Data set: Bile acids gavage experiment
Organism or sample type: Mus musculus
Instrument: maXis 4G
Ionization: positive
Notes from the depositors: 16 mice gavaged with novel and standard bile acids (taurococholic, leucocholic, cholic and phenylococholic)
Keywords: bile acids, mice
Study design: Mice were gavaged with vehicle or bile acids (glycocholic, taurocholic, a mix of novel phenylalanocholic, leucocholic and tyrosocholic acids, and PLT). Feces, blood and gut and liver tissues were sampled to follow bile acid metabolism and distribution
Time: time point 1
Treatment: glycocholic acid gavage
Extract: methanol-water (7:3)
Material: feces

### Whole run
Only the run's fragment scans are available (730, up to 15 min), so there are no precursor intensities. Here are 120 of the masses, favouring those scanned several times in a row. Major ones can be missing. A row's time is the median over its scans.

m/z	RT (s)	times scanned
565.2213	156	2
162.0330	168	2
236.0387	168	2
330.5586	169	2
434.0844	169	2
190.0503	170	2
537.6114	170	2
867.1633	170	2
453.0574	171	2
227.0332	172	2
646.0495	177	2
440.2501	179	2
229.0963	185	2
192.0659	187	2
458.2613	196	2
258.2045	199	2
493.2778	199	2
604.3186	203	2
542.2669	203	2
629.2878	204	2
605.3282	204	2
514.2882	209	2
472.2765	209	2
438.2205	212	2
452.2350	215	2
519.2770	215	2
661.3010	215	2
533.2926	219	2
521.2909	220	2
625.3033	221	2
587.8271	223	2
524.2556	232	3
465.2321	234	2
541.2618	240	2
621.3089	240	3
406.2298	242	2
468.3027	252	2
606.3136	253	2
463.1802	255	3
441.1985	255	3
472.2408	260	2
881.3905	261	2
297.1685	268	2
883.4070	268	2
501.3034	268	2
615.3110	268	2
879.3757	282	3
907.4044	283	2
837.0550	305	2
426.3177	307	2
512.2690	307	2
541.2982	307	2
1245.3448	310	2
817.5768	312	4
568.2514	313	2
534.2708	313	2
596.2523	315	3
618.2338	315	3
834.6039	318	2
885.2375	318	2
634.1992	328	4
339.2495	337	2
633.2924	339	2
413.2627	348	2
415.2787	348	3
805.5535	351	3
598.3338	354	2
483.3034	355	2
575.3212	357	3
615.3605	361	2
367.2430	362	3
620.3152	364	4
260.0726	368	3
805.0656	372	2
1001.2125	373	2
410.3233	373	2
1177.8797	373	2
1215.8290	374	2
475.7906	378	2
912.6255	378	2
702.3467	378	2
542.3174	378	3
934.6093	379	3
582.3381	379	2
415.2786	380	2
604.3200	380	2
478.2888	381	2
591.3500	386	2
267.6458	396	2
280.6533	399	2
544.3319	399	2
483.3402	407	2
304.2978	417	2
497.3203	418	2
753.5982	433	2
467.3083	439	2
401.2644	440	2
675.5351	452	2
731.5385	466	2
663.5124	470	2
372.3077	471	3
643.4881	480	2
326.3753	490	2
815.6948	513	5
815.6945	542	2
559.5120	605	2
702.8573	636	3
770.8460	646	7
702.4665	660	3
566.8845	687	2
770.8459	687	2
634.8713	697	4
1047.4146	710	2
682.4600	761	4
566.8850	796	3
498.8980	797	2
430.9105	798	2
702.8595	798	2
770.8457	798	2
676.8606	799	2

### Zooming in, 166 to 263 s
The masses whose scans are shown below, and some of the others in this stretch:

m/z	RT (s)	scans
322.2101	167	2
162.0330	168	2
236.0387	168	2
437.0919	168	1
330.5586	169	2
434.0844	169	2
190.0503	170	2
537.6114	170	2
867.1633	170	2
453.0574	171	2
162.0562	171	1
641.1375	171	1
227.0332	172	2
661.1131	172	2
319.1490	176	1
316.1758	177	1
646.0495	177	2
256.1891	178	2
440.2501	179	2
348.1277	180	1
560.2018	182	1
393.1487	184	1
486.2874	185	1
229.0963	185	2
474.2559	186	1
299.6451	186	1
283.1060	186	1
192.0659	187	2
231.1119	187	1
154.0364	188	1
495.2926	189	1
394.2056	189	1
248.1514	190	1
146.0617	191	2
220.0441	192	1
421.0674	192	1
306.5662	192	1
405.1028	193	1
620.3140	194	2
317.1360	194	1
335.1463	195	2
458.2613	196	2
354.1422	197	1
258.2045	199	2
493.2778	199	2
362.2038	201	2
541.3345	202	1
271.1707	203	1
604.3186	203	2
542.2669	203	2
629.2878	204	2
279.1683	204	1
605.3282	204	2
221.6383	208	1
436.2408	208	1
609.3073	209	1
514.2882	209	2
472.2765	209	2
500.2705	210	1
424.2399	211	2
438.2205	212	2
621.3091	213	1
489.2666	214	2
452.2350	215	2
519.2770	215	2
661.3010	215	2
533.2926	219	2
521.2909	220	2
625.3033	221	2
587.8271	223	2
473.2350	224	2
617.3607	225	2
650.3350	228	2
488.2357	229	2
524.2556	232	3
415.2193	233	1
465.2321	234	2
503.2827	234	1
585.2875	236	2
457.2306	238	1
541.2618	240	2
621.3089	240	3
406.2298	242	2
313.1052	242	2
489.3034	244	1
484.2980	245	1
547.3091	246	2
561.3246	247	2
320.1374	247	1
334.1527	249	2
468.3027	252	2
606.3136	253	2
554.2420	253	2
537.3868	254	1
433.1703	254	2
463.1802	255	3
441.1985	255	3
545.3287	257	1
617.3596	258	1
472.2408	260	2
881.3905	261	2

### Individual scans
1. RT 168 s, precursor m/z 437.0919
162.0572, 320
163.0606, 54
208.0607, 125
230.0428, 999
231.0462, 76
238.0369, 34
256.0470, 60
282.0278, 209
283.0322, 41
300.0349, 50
Ion formula probably C20H18N2NaO8+.
Assigned peaks:
- m/z 208.0607 C10H10NO4+
- m/z 230.0428 C10H9NNaO4+
- m/z 256.0470 C10H10NO7+

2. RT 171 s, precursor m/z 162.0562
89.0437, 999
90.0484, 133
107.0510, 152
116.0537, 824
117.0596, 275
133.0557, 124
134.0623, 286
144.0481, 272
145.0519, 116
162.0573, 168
Ion formula probably C6H12NO2S+. This spectrum alone may not be enough to confirm it.

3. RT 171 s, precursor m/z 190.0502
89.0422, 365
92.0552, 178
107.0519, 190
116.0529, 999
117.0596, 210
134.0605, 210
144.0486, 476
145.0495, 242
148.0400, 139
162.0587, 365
Ion formula probably C10H8NO3+. This ion alone may not settle the call. Much of the strong signal is not assigned to this ion.

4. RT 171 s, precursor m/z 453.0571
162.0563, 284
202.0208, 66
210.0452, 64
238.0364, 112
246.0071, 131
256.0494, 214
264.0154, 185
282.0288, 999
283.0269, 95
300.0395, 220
Ranked ion formulas (unconfirmed): C18H17N2O10S+ 0.29.

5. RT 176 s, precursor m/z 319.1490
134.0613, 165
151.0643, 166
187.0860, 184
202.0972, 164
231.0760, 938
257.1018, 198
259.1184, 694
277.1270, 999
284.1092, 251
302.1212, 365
Ion C14H19N6O3+, likely [M+H]+ of C14H18N6O3; structure open. This scan alone may not settle the call.
Assigned peaks:
- m/z 134.0613 C8H8NO+
- m/z 187.0860 C11H11N2O+
- m/z 202.0972 C11H12N3O+
- m/z 231.0760 C12H11N2O3+ (loss of C2H8N4)
- m/z 257.1018 C13H13N4O2+ (loss of CH6N2O)
- m/z 259.1184 C13H15N4O2+ (loss of CH4N2O)

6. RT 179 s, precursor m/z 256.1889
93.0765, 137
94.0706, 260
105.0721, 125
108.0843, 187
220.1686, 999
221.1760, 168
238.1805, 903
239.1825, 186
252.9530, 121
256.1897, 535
Ion C14H26NO3+, likely [M+H]+ of C14H25NO3; structure open.
Assigned peaks:
- m/z 220.1686 C14H22NO+ (loss of 2 H2O)
- m/z 238.1805 C14H24NO2+ (loss of H2O)
- m/z 256.1897 precursor

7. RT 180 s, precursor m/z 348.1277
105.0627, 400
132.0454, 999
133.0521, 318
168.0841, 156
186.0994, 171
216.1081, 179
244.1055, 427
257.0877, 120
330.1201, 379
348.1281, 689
Neutral losses: H2O to 330.1201.

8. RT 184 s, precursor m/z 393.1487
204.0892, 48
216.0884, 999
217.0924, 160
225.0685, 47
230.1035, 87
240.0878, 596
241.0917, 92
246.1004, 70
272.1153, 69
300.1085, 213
[M+H]+ of C16H20N6O6; best candidate, uncertain: COC(=O)NC(C(=O)OC)C(O)Cc1c(C)nc2n(C)c3nc[nH]c3c(=O)n12.
Assigned peaks:
- m/z 204.0892 C9H10N5O+
- m/z 300.1085 C14H14N5O3+ (loss of C2H7NO3)
Chance of each structure for C16H20N6O6 [M+H]+:
- 0.63 COC(=O)NC(C(=O)OC)C(O)Cc1c(C)nc2n(C)c3nc[nH]c3c(=O)n12
- 0.03 COC(=O)NC(CC(O)c1c(C)nc2n(C)c3nc[nH]c3c(=O)n12)C(=O)OC (in silico)
- 0.34 none of these

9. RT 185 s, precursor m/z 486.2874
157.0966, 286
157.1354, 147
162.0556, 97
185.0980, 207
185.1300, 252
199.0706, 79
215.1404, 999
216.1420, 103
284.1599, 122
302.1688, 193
Ion C22H40N5O7+, likely [M+H]+ of C22H39N5O7; structure open. Class: Polypeptides. This scan alone may not settle the call.
Assigned peaks:
- m/z 157.0966 C7H13N2O2+
- m/z 162.0556 C9H8NO2+
- m/z 185.1300 C9H17N2O2+
- m/z 215.1404 C10H19N2O3+
- m/z 284.1599 C13H22N3O4+
- m/z 302.1688 C8H24N5O7+
Chance of each structure for C22H39N5O7 [M+H]+:
- 0.07 CC(C)CC(N)C(=O)NC(C)C(=O)NC(CO)C(=O)N1CCCC1C(=O)NC(C(=O)O)C(C)C (in silico)
- 0.03 CC(C)CC(NC(=O)C(C)N)C(=O)NC(CO)C(=O)N1CCCC1C(=O)NC(C(=O)O)C(C)C (in silico)
- 0.90 none of these

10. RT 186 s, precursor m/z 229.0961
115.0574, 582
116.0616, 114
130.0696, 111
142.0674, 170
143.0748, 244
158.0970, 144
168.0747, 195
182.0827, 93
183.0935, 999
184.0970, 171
Composition C13H13N2O2+; not identified further. This scan alone may not settle the call. Much of the strong signal is not assigned to this ion.

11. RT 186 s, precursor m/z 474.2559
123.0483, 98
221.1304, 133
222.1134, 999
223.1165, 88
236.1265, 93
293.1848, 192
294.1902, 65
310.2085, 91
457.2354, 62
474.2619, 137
Ion C25H36N3O6+, likely [M+H]+ of C25H35N3O6; structure open. Class: Phenols.
Assigned peaks:
- m/z 221.1304 C12H17N2O2+
- m/z 222.1134 C12H16NO3+
- m/z 293.1848 C16H25N2O3+
- m/z 457.2354 C25H33N2O6+ (loss of NH3)
- m/z 474.2619 precursor
Chance of each structure for C25H35N3O6 [M+H]+:
- 0.25 Di-dihydrocaffeoyl spermidine, O=C(CCc1ccc(O)c(O)c1)NCCCCNCCCNC(=O)CCc1ccc(O)c(O)c1
- 0.20 NCCCCN(CCCNC(=O)CCc1ccc(O)c(O)c1)C(=O)CCc1ccc(O)c(O)c1
- 0.17 NCCCN(CCCCNC(=O)CCc1ccc(O)c(O)c1)C(=O)CCc1ccc(O)c(O)c1
- 0.38 none of these

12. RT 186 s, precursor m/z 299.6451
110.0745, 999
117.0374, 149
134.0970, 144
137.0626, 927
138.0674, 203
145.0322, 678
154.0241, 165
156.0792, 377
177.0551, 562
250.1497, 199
Not annotated.

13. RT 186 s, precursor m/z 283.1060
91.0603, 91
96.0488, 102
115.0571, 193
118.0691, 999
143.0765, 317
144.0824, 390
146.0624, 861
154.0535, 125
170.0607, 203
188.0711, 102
Ion formula probably C16H15N2O3+. This scan alone may not settle the call. Much of the strong signal is not assigned to this ion.

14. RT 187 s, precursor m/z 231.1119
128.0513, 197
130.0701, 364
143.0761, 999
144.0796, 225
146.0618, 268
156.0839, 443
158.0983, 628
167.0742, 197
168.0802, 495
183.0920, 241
Composition C13H15N2O2+; not identified further. This scan alone may not settle the call. Much of the strong signal is not assigned to this ion.

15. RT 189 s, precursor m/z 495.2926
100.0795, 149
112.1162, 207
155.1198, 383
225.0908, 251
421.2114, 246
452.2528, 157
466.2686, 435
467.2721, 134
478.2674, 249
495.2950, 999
Ion C28H39N4O4+, likely [M+H]+ of C28H38N4O4; structure open.
Assigned peaks:
- m/z 225.0908 C15H13O2+
- m/z 421.2114 C25H29N2O4+ (loss of C3H10N2)
- m/z 452.2528 C26H34N3O4+ (loss of C2H5N)
- m/z 466.2686 C27H36N3O4+ (loss of CH3N)
- m/z 478.2674 C28H36N3O4+ (loss of NH3)
- m/z 495.2950 precursor
Chance of each structure for C28H38N4O4 [M+H]+:
- 0.17 O=C1CC2NCCCNCCCCN(CCCN1)C(=O)CCc1ccc(O)c(c1)Oc1ccc2cc1 (in silico)
- 0.83 none of these

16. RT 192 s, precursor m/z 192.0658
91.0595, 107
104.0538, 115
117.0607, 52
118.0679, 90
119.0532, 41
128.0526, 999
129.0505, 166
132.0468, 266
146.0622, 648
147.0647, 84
[M+H]+ of C7H13NO3S; best candidate, uncertain: N-acetyl-dl-methionine, CSCCC(NC(C)=O)C(=O)O. Class: Carboxylic acids and derivatives.
Assigned peaks:
- m/z 104.0538 C4H10NS+ (loss of C3H4O3)
- m/z 118.0679 C5H12NS+ (loss of C2H2O3)
- m/z 119.0532 C5H11OS+ (loss of C2H3NO2)
- m/z 128.0526 C6H10NS+ (loss of CH2O2 + H2O)
- m/z 132.0468 C5H10NOS+ (loss of C2H4O2)
Chance of each structure for C7H13NO3S [M+H]+:
- 0.51 N-acetyl-dl-methionine, CSCCC(NC(C)=O)C(=O)O
- 0.05 CC(=O)CNC(CCS)C(=O)O
- 0.44 none of these

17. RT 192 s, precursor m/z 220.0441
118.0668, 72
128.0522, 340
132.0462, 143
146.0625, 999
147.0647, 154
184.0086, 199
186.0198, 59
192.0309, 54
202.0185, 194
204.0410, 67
Ranked ion formulas (unconfirmed): C8H14NO2S2+ 0.11.

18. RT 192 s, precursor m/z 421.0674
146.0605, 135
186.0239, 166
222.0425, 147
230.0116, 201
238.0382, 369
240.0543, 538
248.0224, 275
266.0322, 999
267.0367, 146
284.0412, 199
Ranked ion formulas (unconfirmed): C18H17N2O8S+ 0.23.

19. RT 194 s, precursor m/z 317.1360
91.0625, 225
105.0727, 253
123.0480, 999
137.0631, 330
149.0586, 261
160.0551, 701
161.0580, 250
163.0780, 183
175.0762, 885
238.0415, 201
Ion formula probably C18H21O5+. This ion alone may not settle the call. Much of the strong signal is not assigned to this ion.

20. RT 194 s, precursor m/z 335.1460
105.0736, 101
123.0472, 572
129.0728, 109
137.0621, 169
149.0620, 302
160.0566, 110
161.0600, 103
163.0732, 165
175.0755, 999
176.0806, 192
Ion C18H23O6+, likely [M+H]+ of C18H22O6; structure open. Much of the strong signal is not assigned to this ion.

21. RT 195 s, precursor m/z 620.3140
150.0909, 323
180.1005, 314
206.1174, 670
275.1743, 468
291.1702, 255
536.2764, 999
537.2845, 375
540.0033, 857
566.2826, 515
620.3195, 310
Unassigned.

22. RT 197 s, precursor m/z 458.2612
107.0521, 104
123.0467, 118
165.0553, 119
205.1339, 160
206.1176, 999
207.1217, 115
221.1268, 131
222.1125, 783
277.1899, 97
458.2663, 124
Ion C25H36N3O5+, likely [M+H]+ of C25H35N3O5; structure open.
Assigned peaks:
- m/z 165.0553 C9H9O3+
- m/z 205.1339 C12H17N2O+
- m/z 206.1176 C12H16NO2+
- m/z 222.1125 C12H16NO3+
- m/z 277.1899 C16H25N2O2+
- m/z 458.2663 precursor

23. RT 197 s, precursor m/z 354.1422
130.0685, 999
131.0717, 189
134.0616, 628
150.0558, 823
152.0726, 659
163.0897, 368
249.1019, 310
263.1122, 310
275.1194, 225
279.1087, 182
No confident match or formula.

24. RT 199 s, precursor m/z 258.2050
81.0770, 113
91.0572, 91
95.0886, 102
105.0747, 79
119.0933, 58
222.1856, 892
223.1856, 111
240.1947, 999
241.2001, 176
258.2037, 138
Ion C14H28NO3+, likely [M+H]+ of C14H27NO3; structure open.
Assigned peaks:
- m/z 222.1856 C14H24NO+ (loss of 2 H2O)
- m/z 240.1947 C14H26NO2+ (loss of H2O)
Chance of each structure for C14H27NO3 [M+H]+:
- 0.12 CC1NC(CCCCCCCC(=O)O)CCC1O
- 0.88 none of these

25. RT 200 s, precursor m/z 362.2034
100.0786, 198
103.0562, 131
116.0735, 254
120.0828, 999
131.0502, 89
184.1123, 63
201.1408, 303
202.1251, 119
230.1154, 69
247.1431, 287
Ion formula probably C19H28N3O4+. This scan alone may not settle the call. Much of the strong signal is not assigned to this ion.

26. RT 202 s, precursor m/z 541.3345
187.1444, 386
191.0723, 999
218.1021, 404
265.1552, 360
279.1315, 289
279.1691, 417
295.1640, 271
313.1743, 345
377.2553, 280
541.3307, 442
Ion formula probably C30H45N4O5+. This scan alone may not settle the call.
Assigned peaks:
- m/z 187.1444 C9H19N2O2+
- m/z 191.0723 C14H9N+•
- m/z 218.1021 C9H16NO5+
- m/z 265.1552 C14H21N2O3+
- m/z 279.1691 C15H23N2O3+
- m/z 295.1640 C15H23N2O4+
- m/z 313.1743 C15H25N2O5+
- m/z 377.2553 C20H33N4O3+

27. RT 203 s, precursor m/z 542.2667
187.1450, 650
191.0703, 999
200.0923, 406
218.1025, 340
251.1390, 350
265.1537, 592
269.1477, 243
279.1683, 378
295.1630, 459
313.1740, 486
Ion C25H40N3O10+, likely [M+H]+ of C25H39N3O10; structure open.
Assigned peaks:
- m/z 187.1450 C9H19N2O2+
- m/z 191.0703 C11H11O3+
- m/z 200.0923 C9H14NO4+
- m/z 218.1025 C9H16NO5+
- m/z 251.1390 C13H19N2O3+
- m/z 265.1537 C14H21N2O3+
Chance of each structure for C25H39N3O10 [M+H]+:
- 0.11 CC(C)CC(NC(=O)C(NCC(=O)C(O)C(O)C(O)CO)C(C)O)C(=O)NC(Cc1ccccc1)C(=O)O (in silico)
- 0.07 CCC(C)C(NC(=O)C(NCC(=O)C(O)C(O)C(O)CO)C(C)O)C(=O)NC(Cc1ccccc1)C(=O)O (in silico)
- 0.82 none of these

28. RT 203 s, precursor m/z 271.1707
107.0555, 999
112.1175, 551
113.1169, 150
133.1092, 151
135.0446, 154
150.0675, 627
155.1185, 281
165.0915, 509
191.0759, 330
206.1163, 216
Unknown.

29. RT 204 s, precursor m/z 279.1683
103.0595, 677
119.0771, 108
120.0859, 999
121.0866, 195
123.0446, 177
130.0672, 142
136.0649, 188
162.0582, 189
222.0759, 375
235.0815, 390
Ion formula probably C15H23N2O3+. Much of the strong signal is not assigned to this ion.

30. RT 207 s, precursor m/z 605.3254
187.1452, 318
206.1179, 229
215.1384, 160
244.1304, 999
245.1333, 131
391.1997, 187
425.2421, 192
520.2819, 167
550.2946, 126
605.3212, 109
Ion C29H45N6O8+, likely [M+H]+ of C29H44N6O8; structure open. Class: Polypeptides. This scan alone may not settle the call.
Assigned peaks:
- m/z 187.1452 C9H19N2O2+
- m/z 206.1179 C12H16NO2+
- m/z 215.1384 C10H19N2O3+
- m/z 244.1304 C10H18N3O4+
- m/z 391.1997 C19H27N4O5+
- m/z 550.2946 C29H38N6O5+•

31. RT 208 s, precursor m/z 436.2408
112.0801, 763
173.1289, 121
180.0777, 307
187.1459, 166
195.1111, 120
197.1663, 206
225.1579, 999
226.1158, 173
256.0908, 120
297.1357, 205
Unassigned.

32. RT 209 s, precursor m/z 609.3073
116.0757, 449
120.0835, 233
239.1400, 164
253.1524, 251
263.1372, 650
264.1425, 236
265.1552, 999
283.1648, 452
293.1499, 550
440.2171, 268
Ion formula probably C29H45N4O10+.
Assigned peaks:
- m/z 239.1400 C12H19N2O3+
- m/z 265.1552 C14H21N2O3+
- m/z 283.1648 C14H23N2O4+
- m/z 293.1499 C15H21N2O4+

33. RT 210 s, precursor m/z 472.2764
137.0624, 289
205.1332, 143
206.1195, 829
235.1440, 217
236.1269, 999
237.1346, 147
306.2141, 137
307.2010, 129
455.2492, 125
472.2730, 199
Ion formula probably C26H38N3O5+.
Assigned peaks:
- m/z 205.1332 C12H17N2O+
- m/z 206.1195 C12H16NO2+
- m/z 235.1440 C13H19N2O2+
- m/z 236.1269 C13H18NO3+
- m/z 237.1346 C13H19NO3+•
- m/z 307.2010 C17H27N2O3+
Chance of each structure for C26H37N3O5 [M+H]+:
- 0.07 COc1cc(CCC(=O)NCCCN(CCCCN)C(=O)CCc2ccc(O)cc2)ccc1O (in silico)
- 0.03 COc1cc(CCC(=O)NCCCCNCCCNC(=O)CCc2ccc(O)cc2)ccc1O (in silico)
- 0.90 none of these

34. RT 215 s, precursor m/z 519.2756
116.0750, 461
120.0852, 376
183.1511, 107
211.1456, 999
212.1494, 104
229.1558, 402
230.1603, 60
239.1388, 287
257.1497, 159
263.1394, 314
Composition C26H39N4O7+; not identified further. Class: Carboxylic acids and derivatives.
Assigned peaks:
- m/z 211.1456 C11H19N2O2+
- m/z 229.1558 C11H21N2O3+
- m/z 239.1388 C12H19N2O3+
- m/z 257.1497 C12H21N2O4+
- m/z 263.1394 C14H19N2O3+

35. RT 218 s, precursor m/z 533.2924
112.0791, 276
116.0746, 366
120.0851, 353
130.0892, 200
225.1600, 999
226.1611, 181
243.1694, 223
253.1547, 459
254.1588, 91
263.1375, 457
Ion C27H41N4O7+, likely [M+H]+ of C27H40N4O7; structure open.
Assigned peaks:
- m/z 225.1600 C12H21N2O2+
- m/z 243.1694 C12H23N2O3+
- m/z 253.1547 C13H21N2O3+

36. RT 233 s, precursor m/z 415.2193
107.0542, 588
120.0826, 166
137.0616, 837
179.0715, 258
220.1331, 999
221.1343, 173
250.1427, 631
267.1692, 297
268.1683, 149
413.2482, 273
Ion C23H31N2O5+, likely [M+H]+ of C23H30N2O5; structure open.
Assigned peaks:
- m/z 179.0715 C10H11O3+
- m/z 220.1331 C13H18NO2+
- m/z 250.1427 C14H20NO3+
- m/z 267.1692 C14H23N2O3+
- m/z 268.1683 C18H22NO+
Chance of each structure for C23H30N2O5 [M+H]+:
- 0.22 COc1cc(CCC(=O)NCCCCNC(=O)CCc2ccc(O)cc2)ccc1O (in silico)
- 0.78 none of these

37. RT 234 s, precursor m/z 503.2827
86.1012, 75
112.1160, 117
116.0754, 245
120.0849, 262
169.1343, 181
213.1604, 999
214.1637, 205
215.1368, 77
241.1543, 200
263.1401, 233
Ion C26H39N4O6+, likely [M+H]+ of C26H38N4O6; structure open.
Assigned peaks:
- m/z 169.1343 C9H17N2O+
- m/z 213.1604 C11H21N2O2+
- m/z 241.1543 C12H21N2O3+
- m/z 263.1401 C14H19N2O3+

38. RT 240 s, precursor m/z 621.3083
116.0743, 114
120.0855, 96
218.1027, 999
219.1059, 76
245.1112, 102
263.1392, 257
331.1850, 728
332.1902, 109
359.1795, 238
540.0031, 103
Ion C30H45N4O10+, likely [M+H]+ of C30H44N4O10; structure open.
Assigned peaks:
- m/z 218.1027 C9H16NO5+
- m/z 245.1112 C5H17N4O7+
- m/z 263.1392 C14H19N2O3+

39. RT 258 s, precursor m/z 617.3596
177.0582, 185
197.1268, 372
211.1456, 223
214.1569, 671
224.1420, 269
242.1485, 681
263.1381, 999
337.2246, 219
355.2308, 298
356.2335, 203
Ion C31H49N6O7+, likely [M+H]+ of C31H48N6O7; structure open.
Assigned peaks:
- m/z 177.0582 C13H7N+•
- m/z 197.1268 C8H15N5O+•
- m/z 211.1456 C11H19N2O2+
- m/z 224.1420 C16H18N+
- m/z 355.2308 C12H31N6O6+
- m/z 356.2335 C21H30N3O2+

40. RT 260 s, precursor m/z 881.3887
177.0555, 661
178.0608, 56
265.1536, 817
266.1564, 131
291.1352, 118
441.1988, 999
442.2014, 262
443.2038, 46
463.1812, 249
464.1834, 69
Composition C48H57N4O12+; not identified further.
Assigned peaks:
- m/z 177.0555 C10H9O3+
- m/z 265.1536 C14H21N2O3+
- m/z 291.1352 C15H19N2O4+

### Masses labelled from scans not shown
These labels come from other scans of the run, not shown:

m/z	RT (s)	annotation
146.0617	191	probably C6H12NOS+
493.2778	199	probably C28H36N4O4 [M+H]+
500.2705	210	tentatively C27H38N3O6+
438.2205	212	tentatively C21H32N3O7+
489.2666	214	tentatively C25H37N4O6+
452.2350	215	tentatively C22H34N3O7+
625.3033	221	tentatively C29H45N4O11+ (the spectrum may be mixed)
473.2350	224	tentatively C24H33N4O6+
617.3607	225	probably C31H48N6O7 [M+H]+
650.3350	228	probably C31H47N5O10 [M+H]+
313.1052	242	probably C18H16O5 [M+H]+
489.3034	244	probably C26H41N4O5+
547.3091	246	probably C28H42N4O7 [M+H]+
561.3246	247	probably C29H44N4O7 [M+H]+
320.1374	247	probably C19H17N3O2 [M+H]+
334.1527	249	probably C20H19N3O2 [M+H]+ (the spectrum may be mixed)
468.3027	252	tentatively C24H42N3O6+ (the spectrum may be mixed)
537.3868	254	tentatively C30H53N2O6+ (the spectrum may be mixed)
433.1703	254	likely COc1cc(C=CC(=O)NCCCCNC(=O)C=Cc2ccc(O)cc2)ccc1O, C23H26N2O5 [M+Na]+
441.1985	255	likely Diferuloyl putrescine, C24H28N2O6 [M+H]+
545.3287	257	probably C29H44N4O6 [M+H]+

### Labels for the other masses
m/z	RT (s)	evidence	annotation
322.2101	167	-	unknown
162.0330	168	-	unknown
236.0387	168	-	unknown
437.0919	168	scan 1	tentatively C20H18N2NaO8+
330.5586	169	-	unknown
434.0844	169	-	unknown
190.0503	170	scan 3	tentatively C10H8NO3+ (the spectrum may be mixed)
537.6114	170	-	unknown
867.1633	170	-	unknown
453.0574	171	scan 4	unknown
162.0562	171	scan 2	tentatively C6H12NO2S+
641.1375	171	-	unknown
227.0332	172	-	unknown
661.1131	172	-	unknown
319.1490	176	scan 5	probably C14H18N6O3 [M+H]+
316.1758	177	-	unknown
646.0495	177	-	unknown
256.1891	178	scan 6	probably C14H25NO3 [M+H]+
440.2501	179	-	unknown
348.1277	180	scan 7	unknown
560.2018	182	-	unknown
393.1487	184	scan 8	tentatively COC(=O)NC(C(=O)OC)C(O)Cc1c(C)nc2n(C)c3nc[nH]c3c(=O)n12, C16H20N6O6 [M+H]+
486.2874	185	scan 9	probably C22H39N5O7 [M+H]+
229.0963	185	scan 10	probably C13H13N2O2+ (the spectrum may be mixed)
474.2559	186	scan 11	probably C25H35N3O6 [M+H]+
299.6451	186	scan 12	unknown
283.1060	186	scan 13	tentatively C16H15N2O3+ (the spectrum may be mixed)
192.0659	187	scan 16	tentatively N-acetyl-dl-methionine, C7H13NO3S [M+H]+
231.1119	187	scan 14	probably C13H15N2O2+ (the spectrum may be mixed)
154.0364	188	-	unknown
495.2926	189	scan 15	probably C28H38N4O4 [M+H]+
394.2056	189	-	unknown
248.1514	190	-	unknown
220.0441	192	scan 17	unknown
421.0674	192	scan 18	unknown
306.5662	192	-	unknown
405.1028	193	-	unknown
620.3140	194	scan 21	unknown
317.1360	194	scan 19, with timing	probably [M+H-H2O]+ of the molecule that gives 335.1463 (C18H22O6)
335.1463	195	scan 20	probably C18H22O6 [M+H]+ (the spectrum may be mixed)
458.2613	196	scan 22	probably C25H35N3O5 [M+H]+
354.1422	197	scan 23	unknown
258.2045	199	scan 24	probably C14H27NO3 [M+H]+
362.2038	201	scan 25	tentatively C19H28N3O4+ (the spectrum may be mixed)
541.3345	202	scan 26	tentatively C30H45N4O5+
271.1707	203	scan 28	unknown
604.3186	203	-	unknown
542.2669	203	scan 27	probably C25H39N3O10 [M+H]+
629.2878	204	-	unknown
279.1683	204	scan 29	tentatively C15H23N2O3+ (the spectrum may be mixed)
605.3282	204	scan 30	probably C29H44N6O8 [M+H]+
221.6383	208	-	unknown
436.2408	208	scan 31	unknown
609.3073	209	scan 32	tentatively C29H45N4O10+
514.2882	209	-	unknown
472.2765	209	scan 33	tentatively C26H38N3O5+
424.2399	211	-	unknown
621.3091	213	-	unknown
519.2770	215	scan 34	C26H39N4O7+
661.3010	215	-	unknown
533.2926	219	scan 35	probably C27H40N4O7 [M+H]+
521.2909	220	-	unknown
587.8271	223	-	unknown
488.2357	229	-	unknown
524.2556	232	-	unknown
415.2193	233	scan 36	probably C23H30N2O5 [M+H]+
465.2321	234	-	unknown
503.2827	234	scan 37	probably C26H38N4O6 [M+H]+
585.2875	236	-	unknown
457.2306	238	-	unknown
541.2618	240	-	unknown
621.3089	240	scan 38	probably C30H44N4O10 [M+H]+
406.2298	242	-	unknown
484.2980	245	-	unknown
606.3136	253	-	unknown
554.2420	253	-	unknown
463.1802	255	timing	probably [M+Na]+ of the molecule that gives 441.1985 (likely Diferuloyl putrescine)
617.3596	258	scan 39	probably C31H48N6O7 [M+H]+
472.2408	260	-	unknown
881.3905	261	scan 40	C48H57N4O12+

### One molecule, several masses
- At 195 s, 2 masses probably come from one molecule, C18H22O6: 335.1463 [M+H]+ and 317.1360 [M+H-H2O]+.
- At 255 s, 2 masses probably come from one molecule, likely Diferuloyl putrescine (C24H28N2O6): 441.1985 [M+H]+ and 463.1802 [M+Na]+.